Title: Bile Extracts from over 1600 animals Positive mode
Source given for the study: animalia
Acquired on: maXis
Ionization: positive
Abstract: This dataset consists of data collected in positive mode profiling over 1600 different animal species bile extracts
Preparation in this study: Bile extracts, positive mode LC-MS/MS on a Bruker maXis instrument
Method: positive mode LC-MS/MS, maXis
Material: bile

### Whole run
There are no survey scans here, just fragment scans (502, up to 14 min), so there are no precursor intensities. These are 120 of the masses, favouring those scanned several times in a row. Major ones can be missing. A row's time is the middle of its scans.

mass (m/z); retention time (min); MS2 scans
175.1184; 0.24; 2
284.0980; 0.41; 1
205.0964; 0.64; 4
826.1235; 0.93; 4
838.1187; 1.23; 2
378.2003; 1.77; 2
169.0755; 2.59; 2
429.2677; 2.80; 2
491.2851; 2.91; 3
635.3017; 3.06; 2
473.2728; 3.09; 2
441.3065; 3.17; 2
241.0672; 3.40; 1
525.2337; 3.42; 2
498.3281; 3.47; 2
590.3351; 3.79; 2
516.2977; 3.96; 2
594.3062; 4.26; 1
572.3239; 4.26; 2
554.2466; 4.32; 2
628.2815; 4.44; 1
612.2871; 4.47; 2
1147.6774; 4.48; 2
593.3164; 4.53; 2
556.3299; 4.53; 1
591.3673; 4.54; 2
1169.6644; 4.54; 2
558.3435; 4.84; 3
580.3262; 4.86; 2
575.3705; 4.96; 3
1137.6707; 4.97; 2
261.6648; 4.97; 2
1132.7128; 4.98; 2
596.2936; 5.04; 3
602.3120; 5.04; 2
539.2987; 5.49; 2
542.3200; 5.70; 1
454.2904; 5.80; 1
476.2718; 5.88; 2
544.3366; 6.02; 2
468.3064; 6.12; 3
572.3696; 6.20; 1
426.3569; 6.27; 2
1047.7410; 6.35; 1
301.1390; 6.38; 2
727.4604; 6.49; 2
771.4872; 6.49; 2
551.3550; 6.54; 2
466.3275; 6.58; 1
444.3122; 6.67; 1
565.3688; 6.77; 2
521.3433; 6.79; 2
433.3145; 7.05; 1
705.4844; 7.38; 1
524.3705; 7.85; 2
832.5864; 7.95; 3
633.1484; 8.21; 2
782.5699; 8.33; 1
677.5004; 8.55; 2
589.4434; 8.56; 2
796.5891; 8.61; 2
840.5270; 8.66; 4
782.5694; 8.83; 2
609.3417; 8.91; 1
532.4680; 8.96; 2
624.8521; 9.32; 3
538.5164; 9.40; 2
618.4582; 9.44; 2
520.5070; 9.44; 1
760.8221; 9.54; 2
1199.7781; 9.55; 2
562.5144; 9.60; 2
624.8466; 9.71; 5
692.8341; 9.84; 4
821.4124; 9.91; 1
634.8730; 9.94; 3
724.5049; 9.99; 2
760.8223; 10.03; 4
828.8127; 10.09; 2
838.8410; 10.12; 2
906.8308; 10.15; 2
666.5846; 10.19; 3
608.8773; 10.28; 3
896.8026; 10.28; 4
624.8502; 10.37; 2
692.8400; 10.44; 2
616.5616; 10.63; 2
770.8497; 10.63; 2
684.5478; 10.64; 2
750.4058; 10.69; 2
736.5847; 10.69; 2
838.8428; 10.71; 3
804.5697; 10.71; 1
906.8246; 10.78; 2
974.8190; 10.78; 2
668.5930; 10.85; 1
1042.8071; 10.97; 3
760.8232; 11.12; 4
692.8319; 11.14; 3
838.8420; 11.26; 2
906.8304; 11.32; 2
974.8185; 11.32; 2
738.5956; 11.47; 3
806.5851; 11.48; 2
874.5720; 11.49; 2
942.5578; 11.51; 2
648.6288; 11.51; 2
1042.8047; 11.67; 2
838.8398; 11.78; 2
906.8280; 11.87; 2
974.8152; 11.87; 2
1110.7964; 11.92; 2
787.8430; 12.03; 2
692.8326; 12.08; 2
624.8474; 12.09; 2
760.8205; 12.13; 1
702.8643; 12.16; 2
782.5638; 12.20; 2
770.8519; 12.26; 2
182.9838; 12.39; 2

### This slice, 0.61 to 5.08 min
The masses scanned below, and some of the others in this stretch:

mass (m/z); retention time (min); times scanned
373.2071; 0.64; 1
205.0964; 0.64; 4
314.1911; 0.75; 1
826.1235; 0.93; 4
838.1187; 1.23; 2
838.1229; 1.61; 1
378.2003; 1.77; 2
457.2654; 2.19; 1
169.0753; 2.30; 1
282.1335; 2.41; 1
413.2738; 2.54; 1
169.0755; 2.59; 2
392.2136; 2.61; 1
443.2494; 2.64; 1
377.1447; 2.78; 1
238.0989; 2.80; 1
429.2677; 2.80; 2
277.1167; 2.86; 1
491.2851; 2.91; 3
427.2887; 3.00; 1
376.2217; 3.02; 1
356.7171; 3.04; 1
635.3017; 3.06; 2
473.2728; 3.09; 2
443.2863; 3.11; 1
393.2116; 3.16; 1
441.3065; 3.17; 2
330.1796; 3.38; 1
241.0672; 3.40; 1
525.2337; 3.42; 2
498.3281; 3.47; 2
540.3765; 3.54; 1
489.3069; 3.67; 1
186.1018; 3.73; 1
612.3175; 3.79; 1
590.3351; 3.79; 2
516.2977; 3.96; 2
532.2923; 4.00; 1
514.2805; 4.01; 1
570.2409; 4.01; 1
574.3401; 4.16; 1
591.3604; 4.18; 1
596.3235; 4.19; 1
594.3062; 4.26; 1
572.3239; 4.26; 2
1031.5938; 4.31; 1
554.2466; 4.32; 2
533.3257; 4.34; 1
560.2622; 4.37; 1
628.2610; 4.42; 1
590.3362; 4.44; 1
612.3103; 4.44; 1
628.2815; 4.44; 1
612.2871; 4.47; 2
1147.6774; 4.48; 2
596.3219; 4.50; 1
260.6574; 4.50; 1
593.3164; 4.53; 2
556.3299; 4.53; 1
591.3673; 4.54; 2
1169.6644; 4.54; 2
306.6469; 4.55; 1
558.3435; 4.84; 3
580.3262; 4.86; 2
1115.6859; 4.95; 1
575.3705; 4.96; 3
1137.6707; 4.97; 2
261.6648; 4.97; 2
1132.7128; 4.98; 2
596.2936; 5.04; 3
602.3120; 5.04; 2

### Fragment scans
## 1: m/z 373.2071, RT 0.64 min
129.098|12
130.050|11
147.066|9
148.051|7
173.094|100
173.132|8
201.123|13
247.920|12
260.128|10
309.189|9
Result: Low-mass fragments fit 173.132 C13H17+.

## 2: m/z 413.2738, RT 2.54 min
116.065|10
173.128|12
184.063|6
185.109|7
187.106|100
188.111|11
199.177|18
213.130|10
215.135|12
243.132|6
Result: Tentative composition C20H37N4O5+. Confidence 0.54.
Fragment ions: 243.132 C11H19N2O4+; 187.106 C8H15N2O3+; 173.128 C8H17N2O2+
Ranked candidates for C20H36N4O5 [M+H]+: 20% CCC(C)C(NC(=O)C(N)CC(C)C)C(=O)N1CCCC1C(=O)NC(C)C(=O)O; 3% CCC(C)C(N)C(=O)NC(C(=O)N1CCCC1C(=O)NC(C)C(=O)O)C(C)CC (in silico); 77% none of these

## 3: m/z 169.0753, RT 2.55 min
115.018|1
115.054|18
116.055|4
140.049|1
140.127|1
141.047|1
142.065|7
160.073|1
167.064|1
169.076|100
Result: Tentatively Norharman, c1ccc2c(c1)[nH]c1cnccc12 (C11H8N2, [M+H]+). A better scan would help confirm this. Confidence 0.58.
Fragment ions: 169.076 precursor; 142.065 C10H8N+ loss of HCN; 140.049 C10H6N+ loss of CH3N; 115.054 C9H7+ loss of C2H2N2
Ranked candidates for C11H8N2 [M+H]+: 58% Norharman, c1ccc2c(c1)[nH]c1cnccc12; 4% Carboline, c1ccc2c(c1)[nH]c1ncccc12; 38% none of these

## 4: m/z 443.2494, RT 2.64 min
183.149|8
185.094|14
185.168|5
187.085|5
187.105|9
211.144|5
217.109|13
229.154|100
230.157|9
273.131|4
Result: Likely formula C20H34N4O7 ([M+H]+, ion C20H35N4O7+). A better scan would help confirm this. Confidence 0.79.
Fragment ions: 229.154 C11H21N2O3+; 217.109 C11H13N4O+; 211.144 C11H19N2O2+; 187.085 C11H11N2O+; 183.149 C10H19N2O+
Ranked candidates for C20H34N4O7 [M+H]+: 15% CC(C)C(NC(=O)C1CCCN1C(=O)C(NC(=O)C(N)CCC(=O)O)C(C)C)C(=O)O (in silico); 85% none of these

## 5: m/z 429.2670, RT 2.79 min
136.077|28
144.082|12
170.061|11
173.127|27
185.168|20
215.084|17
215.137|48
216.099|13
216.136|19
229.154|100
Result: Likely formula C20H36N4O6 ([M+H]+, ion C20H37N4O6+). A better scan would help confirm this. Confidence 0.83.
Fragment ions: 229.154 C11H21N2O3+; 215.137 C10H19N2O3+; 215.084 C17H11+; 173.127 C8H17N2O2+

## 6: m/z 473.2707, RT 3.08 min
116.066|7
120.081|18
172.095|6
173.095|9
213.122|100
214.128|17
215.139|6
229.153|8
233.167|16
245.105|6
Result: Likely formula C25H36N4O5 ([M+H]+, ion C25H37N4O5+). A better scan would help confirm this. Confidence 0.77.
Fragment ions: 245.105 C17H13N2+; 229.153 C11H21N2O3+; 215.139 C10H19N2O3+; 213.122 C10H17N2O3+; 173.095 C12H13O+; 172.095 C8H14NO3+; 120.081 C8H10N+
Ranked candidates for C25H36N4O5 [M+H]+: 8% Ile-Phe-Pro-Pro, CCC(C)C(N)C(=O)NC(Cc1ccccc1)C(=O)N1CCCC1C(=O)N1CCCC1C(=O)O; 8% CCC(C)C(NC(=O)C(N)Cc1ccccc1)C(=O)N1CCCC1C(=O)N1CCCC1C(=O)O (in silico); 7% CC(C)CC(NC(=O)C(N)Cc1ccccc1)C(=O)N1CCCC1C(=O)N1CCCC1C(=O)O (in silico); 77% none of these

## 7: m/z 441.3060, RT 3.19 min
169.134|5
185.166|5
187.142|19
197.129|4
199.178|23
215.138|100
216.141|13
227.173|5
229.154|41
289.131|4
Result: Likely formula C22H40N4O5 ([M+H]+, ion C22H41N4O5+). A better scan would help confirm this. Confidence 0.71.
Fragment ions: 229.154 C11H21N2O3+; 227.173 C12H23N2O2+; 215.138 C10H19N2O3+; 197.129 C10H17N2O2+; 185.166 C10H21N2O+; 169.134 C9H17N2O+

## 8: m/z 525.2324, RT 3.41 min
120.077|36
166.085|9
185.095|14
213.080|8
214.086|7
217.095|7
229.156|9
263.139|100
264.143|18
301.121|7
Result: Likely formula C27H32N4O7 ([M+H]+, ion C27H33N4O7+). Confidence 0.78.
Fragment ions: 301.121 C21H17O2+; 263.139 C14H19N2O3+; 217.095 C12H13N2O2+; 214.086 C13H12NO2+; 185.095 C13H13O+; 166.085 C9H12NO2+
Ranked candidates for C27H32N4O7 [M+H]+: 6% NC(CC(=O)O)C(=O)NC(Cc1ccccc1)C(=O)N1CCCC1C(=O)NC(Cc1ccccc1)C(=O)O (in silico); 5% NC(Cc1ccccc1)C(=O)NC(CC(=O)O)C(=O)N1CCCC1C(=O)NC(Cc1ccccc1)C(=O)O (in silico); 89% none of these

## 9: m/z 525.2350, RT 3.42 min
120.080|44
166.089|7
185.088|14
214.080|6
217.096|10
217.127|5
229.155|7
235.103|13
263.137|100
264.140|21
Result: Likely formula C27H32N4O7 ([M+H]+, ion C27H33N4O7+). A better scan would help confirm this. Confidence 0.73.
Fragment ions: 263.137 C14H19N2O3+; 235.103 C7H15N4O5+; 229.155 C11H21N2O3+; 217.127 C8H17N4O3+; 217.096 C12H13N2O2+; 120.080 C8H10N+

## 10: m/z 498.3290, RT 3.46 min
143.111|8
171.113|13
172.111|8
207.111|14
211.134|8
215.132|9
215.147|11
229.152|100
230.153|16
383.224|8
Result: Likely formula C24H43N5O6 ([M+H]+, ion C24H44N5O6+). A better scan would help confirm this. Confidence 0.86.
Fragment ions: 211.134 C12H19O3+; 172.111 C12H14N+; 171.113 C8H15N2O2+

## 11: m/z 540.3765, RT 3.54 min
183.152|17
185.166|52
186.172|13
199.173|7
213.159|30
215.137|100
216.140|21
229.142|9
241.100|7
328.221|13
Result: Likely formula C27H49N5O6 ([M+H]+, ion C27H50N5O6+). A better scan would help confirm this. Confidence 0.86.
Fragment ions: 328.221 C16H30N3O4+; 241.100 C19H13+; 215.137 C10H19N2O3+; 213.159 C11H21N2O2+; 185.166 C10H21N2O+

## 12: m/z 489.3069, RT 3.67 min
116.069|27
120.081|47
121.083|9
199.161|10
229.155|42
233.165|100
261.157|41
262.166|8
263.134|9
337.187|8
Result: Tentative composition C26H41N4O5+. Confidence 0.63.
Fragment ions: 337.187 C16H25N4O4+; 263.134 C9H19N4O5+; 233.165 C14H21N2O+; 229.155 C11H21N2O3+; 120.081 C8H10N+; 116.069 C5H10NO2+

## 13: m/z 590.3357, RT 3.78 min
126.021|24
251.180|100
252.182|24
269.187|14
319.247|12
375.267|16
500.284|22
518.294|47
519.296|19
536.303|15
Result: Tentative composition C29H52NO9S+. This ion alone may not settle the call. Confidence 0.77.
Fragment ions: 536.303 C29H46NO6S+ loss of 3 H2O; 518.294 C29H44NO5S+; 375.267 C27H35O+; 269.187 C19H25O+; 126.021 C2H8NO3S+

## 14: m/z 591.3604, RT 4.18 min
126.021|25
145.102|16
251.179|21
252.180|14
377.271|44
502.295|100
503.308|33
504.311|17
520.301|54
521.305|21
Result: Likely formula C29H51NO8S ([M+NH4]+, ion C29H55N2O8S+). A better scan would help confirm this. Confidence 0.85.
Fragment ions: 502.295 C29H44NO4S+; 377.271 C20H41O4S+; 252.180 C11H26NO5+; 145.102 C11H13+; 126.021 C2H8NO3S+
Ranked candidates for C29H51NO8S [M+NH4]+: 6% CC(CCCC(C)(O)C(=O)NCCS(=O)(=O)O)C1CCC2C3C(O)CC4CC(O)CCC4(C)C3CC(O)C12C (in silico); 5% CC(CCC(O)C(C)C(=O)NCCS(=O)(=O)O)C1CCC2C3C(O)CC4CC(O)CCC4(C)C3CC(O)C12C; 89% none of these

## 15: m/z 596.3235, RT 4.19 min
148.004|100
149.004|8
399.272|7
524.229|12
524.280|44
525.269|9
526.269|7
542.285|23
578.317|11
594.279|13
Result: [M+Na]+ of C29H51NO8S; a weak lead is CC(CCC(O)C(C)C(=O)NCCS(=O)(=O)O)C1CCC2C3C(O)CC4CC(O)CCC4(C)C3CC(O)C12C or something close to it. Confidence 0.65.
Fragment ions: 524.229 C24H39NNaO8S+ loss of C5H12; 148.004 C2H7NNaO3S+

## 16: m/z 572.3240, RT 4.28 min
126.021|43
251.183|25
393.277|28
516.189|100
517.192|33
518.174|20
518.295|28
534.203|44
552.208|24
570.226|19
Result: Tentative composition C29H50NO8S+. Much of the strong signal is not assigned to this ion.

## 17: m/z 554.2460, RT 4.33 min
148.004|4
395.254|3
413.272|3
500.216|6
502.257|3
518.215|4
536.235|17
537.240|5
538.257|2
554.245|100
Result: Tentative composition C29H36N3O8+. A better scan would help confirm this. Confidence 0.75.
Fragment ions: 554.245 precursor; 536.235 C29H34N3O7+ loss of H2O; 500.216 C29H30N3O5+ loss of 3 H2O; 395.254 C26H35O3+

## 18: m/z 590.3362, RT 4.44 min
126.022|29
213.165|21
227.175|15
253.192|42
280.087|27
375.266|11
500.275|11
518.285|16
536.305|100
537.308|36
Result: Likely formula C29H51NO9S ([M+H]+, ion C29H52NO9S+). Confidence 0.85.
Fragment ions: 536.305 C29H46NO6S+ loss of 3 H2O; 375.266 C27H35O+; 253.192 C19H25+; 126.022 C2H8NO3S+

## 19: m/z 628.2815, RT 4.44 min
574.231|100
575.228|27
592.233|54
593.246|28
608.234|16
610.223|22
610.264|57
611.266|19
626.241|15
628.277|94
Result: Losses from the precursor: H2O + NH3 to 593.246.

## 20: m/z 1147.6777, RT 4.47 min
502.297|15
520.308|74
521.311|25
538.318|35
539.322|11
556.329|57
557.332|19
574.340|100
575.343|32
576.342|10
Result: Ion formula C58H103N2O16S2+; adduct and structure open. Much of the strong signal is not assigned to this ion.

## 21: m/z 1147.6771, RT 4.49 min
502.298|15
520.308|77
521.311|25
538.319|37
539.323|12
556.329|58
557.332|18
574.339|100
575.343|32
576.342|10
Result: Ion formula C58H103N2O16S2+; adduct and structure open. Much of the strong signal is not assigned to this ion.

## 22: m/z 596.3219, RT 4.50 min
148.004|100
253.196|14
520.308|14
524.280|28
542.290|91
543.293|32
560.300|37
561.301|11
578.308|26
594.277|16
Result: [M+Na]+ of C29H51NO8S; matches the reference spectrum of CC12C(O)CC3C(C(O)CC4CC(O)CCC43C)C1CCC2C(C)CCC(O)C(C)C(=O)NCCS(=O)(=O)O. A positional isomer or stereoisomer could give the same spectrum.
Fragment ions: 578.308 C29H49NNaO7S+ loss of H2O

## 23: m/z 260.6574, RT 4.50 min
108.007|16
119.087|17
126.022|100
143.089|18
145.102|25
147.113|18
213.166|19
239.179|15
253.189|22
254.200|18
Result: No confident match or formula.

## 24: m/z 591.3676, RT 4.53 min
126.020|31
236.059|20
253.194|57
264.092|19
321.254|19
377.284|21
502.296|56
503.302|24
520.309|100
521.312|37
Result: Appears at about the same time as scan 22, and the two masses fit one molecule, C29H51NO8S, as [M+Na]+ there and [M+NH4]+ here. Tentatively CC(CCC(O)C(C)C(=O)NCCS(=O)(=O)O)C1CCC2C3C(O)CC4CC(O)CCC4(C)C3CC(O)C12C (C29H51NO8S, [M+NH4]+). Confidence 0.58. Class: Steroids and steroid derivatives.
Fragment ions: 520.309 C29H46NO5S+; 502.296 C29H44NO4S+; 253.194 C19H25+; 236.059 C8H14NO5S+; 126.020 C2H8NO3S+
Ranked candidates for C29H51NO8S [M+NH4]+: 58% CC(CCC(O)C(C)C(=O)NCCS(=O)(=O)O)C1CCC2C3C(O)CC4CC(O)CCC4(C)C3CC(O)C12C; 42% none of these

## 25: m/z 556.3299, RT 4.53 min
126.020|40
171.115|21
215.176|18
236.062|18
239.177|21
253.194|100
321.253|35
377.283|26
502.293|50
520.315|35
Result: [M+H-H2O]+ of C29H51NO8S; probably CC(CCC(O)C(C)C(=O)NCCS(=O)(=O)O)C1CCC2C3C(O)CC4CC(O)CCC4(C)C3CC(O)C12C or a near isomer. Confidence 0.89.
Fragment ions: 253.194 C19H25+; 239.177 C18H23+; 171.115 C13H15+
Ranked candidates for C29H51NO8S [M+H-H2O]+: 21% CC(CCC(O)C(C)C(=O)NCCS(=O)(=O)O)C1CCC2C3C(O)CC4CC(O)CCC4(C)C3CC(O)C12C; 79% none of these

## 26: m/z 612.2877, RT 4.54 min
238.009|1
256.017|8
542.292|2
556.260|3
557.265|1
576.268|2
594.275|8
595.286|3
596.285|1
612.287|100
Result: Losses from the precursor: H2O to 594.275, 2 H2O to 576.268. Formula candidates: C34H41F3N3O2S+, score 0.50.

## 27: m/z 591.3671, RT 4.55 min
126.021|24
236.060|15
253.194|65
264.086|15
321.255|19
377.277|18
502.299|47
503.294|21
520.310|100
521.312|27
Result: Appears at about the same time as scan 22, and together they fit one molecule, C29H51NO8S, as [M+Na]+ there and [M+NH4]+ here. Tentatively CC(CCC(O)C(C)C(=O)NCCS(=O)(=O)O)C1CCC2C3C(O)CC4CC(O)CCC4(C)C3CC(O)C12C (C29H51NO8S, [M+NH4]+). Confidence 0.57.
Fragment ions: 520.310 C29H46NO5S+; 503.294 C28H43N2O4S+; 502.299 C29H44NO4S+; 377.277 C22H37N2O3+; 264.086 C13H14NO5+; 253.194 C19H25+; 236.060 C8H14NO5S+; 126.021 C2H8NO3S+
Ranked candidates for C29H51NO8S [M+NH4]+: 57% CC(CCC(O)C(C)C(=O)NCCS(=O)(=O)O)C1CCC2C3C(O)CC4CC(O)CCC4(C)C3CC(O)C12C; 43% none of these

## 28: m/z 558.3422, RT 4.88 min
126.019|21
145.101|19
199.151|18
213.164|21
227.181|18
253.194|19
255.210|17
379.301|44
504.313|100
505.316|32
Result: [M+H]+ of C29H51NO7S; a weak lead is CC(CCCC(C)C1CCC2C3C(O)CC4CC(O)CCC4(C)C3CC(O)C12C)C(=O)NCCS(=O)(=O)O or something close to it. Confidence 0.50.
Fragment ions: 504.313 C29H46NO4S+ loss of 3 H2O; 255.210 C19H27+; 253.194 C19H25+; 227.181 C14H27S+; 213.164 C16H21+; 199.151 C12H23S+; 145.101 C11H13+; 126.019 C5H4NO3+
Ranked candidates for C29H51NO7S [M+H]+: 40% CC(CCCC(C)C1CCC2C3C(O)CC4CC(O)CCC4(C)C3CC(O)C12C)C(=O)NCCS(=O)(=O)O; 6% CC(CCCC(C)C1CCC2C3C(O)CC4CC(O)CC(O)C4(C)C3CCC12C)C(=O)NCCS(=O)(=O)O; 54% none of these

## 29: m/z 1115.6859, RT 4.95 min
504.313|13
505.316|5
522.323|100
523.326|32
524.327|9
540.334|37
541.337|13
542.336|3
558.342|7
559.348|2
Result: Ion formula C58H103N2O14S2+; adduct and structure open. Much of the strong signal is not assigned to this ion.

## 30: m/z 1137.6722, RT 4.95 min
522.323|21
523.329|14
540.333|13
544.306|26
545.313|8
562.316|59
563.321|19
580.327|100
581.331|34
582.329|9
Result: Tentative composition C58H102N2NaO14S2+. Much of the strong signal is not assigned to this ion.

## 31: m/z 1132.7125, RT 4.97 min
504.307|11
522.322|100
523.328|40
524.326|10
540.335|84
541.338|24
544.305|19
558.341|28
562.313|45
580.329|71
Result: Ion formula C58H106N3O14S2+; adduct and structure open. This ion alone may not settle the call. Much of the strong signal is not assigned to this ion.

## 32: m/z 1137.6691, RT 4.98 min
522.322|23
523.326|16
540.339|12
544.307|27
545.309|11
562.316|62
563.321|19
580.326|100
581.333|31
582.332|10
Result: Tentative composition C58H102N2NaO14S2+. Much of the strong signal is not assigned to this ion.

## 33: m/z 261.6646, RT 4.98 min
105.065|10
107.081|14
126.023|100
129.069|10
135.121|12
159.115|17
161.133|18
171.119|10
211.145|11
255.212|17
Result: No annotation.

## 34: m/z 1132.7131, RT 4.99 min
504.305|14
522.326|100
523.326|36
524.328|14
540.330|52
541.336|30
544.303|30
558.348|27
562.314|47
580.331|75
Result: Ion formula C58H106N3O14S2+; adduct and structure open. This ion alone may not settle the call. Much of the strong signal is not assigned to this ion.

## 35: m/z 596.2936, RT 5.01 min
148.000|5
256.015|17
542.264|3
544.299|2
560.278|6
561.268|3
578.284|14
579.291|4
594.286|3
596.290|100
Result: Losses from the precursor: H2O to 578.284, 3 H2O to 542.264.

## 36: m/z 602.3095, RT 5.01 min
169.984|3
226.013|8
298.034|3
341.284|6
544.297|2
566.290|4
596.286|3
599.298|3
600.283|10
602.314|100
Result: Losses from the precursor: 2 H2O to 566.290.

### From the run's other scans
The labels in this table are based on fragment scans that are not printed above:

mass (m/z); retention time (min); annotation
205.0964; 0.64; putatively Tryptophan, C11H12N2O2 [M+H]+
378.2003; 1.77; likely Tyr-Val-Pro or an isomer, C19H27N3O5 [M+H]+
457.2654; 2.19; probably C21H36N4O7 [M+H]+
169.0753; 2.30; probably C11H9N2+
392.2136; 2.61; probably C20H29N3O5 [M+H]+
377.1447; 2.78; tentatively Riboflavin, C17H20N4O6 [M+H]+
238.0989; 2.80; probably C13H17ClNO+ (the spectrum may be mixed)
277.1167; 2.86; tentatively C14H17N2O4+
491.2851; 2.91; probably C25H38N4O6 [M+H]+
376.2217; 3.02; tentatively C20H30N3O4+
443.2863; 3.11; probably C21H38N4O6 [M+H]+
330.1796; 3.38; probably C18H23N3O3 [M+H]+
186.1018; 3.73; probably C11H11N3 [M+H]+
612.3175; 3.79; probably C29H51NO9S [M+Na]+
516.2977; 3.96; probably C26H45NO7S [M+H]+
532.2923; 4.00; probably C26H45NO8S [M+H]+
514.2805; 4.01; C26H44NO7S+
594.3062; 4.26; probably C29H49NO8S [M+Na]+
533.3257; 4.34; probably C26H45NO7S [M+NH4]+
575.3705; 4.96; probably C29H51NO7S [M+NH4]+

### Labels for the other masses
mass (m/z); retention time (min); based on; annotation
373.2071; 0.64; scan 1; unlabelled
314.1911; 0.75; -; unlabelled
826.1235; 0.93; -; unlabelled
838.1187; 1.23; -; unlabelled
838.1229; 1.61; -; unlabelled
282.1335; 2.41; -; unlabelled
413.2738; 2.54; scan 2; tentatively C20H37N4O5+
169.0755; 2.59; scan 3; tentatively Norharman, C11H8N2 [M+H]+
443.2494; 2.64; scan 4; probably C20H34N4O7 [M+H]+
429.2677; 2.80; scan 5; probably C20H36N4O6 [M+H]+
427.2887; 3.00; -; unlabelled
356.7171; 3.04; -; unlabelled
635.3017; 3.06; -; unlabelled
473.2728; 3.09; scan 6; probably C25H36N4O5 [M+H]+
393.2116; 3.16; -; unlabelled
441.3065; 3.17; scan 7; probably C22H40N4O5 [M+H]+
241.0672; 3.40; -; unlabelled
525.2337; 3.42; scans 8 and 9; probably C27H32N4O7 [M+H]+
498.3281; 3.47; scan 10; probably C24H43N5O6 [M+H]+
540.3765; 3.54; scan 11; probably C27H49N5O6 [M+H]+
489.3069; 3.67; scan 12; tentatively C26H41N4O5+
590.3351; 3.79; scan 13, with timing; probably [M+H]+ of the molecule that gives 612.3175 (C29H51NO9S)
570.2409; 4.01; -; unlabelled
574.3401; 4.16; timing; probably [M+H]+ of the molecule that gives 596.3235 (C29H51NO8S)
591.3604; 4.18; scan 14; probably C29H51NO8S [M+NH4]+
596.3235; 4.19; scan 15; tentatively CC(CCC(O)C(C)C(=O)NCCS(=O)(=O)O)C1CCC2C3C(O)CC4CC(O)CCC4(C)C3CC(O)C12C or an isomer, C29H51NO8S [M+Na]+
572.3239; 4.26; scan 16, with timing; probably [M+H]+ of the molecule that gives 594.3062 (C29H49NO8S)
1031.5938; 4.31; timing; probably [2M+H]+ of the molecule that gives 533.3257 (C26H45NO7S)
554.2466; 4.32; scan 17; tentatively C29H36N3O8+
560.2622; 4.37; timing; probably [M+2Na-H]+ of the molecule that gives 533.3257 (C26H45NO7S)
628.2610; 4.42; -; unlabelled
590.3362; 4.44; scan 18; probably C29H51NO9S [M+H]+
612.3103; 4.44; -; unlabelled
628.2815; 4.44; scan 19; unlabelled
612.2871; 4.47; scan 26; unlabelled
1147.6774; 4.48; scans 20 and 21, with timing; probably [2M+H]+ of the molecule that gives 596.3219 (C29H51NO8S)
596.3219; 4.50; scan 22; putatively CC(CCC(O)C(C)C(=O)NCCS(=O)(=O)O)C1CCC2C3C(O)CC4CC(O)CCC4(C)C3CC(O)C12C, C29H51NO8S [M+Na]+
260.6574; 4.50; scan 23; unlabelled
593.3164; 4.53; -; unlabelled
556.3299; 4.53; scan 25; likely CC(CCC(O)C(C)C(=O)NCCS(=O)(=O)O)C1CCC2C3C(O)CC4CC(O)CCC4(C)C3CC(O)C12C or an isomer, C29H51NO8S [M+H-H2O]+
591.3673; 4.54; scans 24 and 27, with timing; probably [M+NH4]+ of the molecule that gives 596.3219 (C29H51NO8S)
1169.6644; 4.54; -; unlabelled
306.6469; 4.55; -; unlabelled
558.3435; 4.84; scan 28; tentatively CC(CCCC(C)C1CCC2C3C(O)CC4CC(O)CCC4(C)C3CC(O)C12C)C(=O)NCCS(=O)(=O)O or an isomer, C29H51NO7S [M+H]+
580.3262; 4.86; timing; probably [M+Na]+ of the molecule that gives 558.3435 (C29H51NO7S)
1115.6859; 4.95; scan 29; probably C58H103N2O14S2+ (the spectrum may be mixed)
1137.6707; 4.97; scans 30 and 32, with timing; probably [2M+Na]+ of the molecule that gives 575.3705 (C29H51NO7S)
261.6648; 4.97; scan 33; unlabelled
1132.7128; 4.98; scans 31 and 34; probably C58H106N3O14S2+ (the spectrum may be mixed)
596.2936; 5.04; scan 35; unlabelled
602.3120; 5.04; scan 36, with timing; probably [M+2Na-H]+ of the molecule that gives 575.3705 (C29H51NO7S)

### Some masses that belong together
- At 3.79 min, 2 masses probably come from one molecule, C29H51NO9S: 612.3175 [M+Na]+ and 590.3351 [M+H]+.
- At 4.19 min, 2 masses probably come from one molecule, tentatively CC(CCC(O)C(C)C(=O)NCCS(=O)(=O)O)C1CCC2C3C(O)CC4CC(O)CCC4(C)C3CC(O)C12C or an isomer (C29H51NO8S): 596.3235 [M+Na]+ and 574.3401 [M+H]+.
- At 4.26 min, 2 masses probably come from one molecule, C29H49NO8S: 594.3062 [M+Na]+ and 572.3239 [M+H]+.
- At 4.34 min, 3 masses probably come from one molecule, C26H45NO7S: 533.3257 [M+NH4]+, 560.2622 [M+2Na-H]+ and 1031.5938 [2M+H]+.
- At 4.50 min, 3 masses probably come from one molecule, putatively CC(CCC(O)C(C)C(=O)NCCS(=O)(=O)O)C1CCC2C3C(O)CC4CC(O)CCC4(C)C3CC(O)C12C (C29H51NO8S): 596.3219 [M+Na]+, 591.3673 [M+NH4]+ and 1147.6774 [2M+H]+.
- At 4.84 min, 2 masses probably come from one molecule, tentatively CC(CCCC(C)C1CCC2C3C(O)CC4CC(O)CCC4(C)C3CC(O)C12C)C(=O)NCCS(=O)(=O)O or an isomer (C29H51NO7S): 558.3435 [M+H]+ and 580.3262 [M+Na]+.
- At 4.96 min, 3 masses probably come from one molecule, C29H51NO7S: 575.3705 [M+NH4]+, 602.3120 [M+2Na-H]+ and 1137.6707 [2M+Na]+.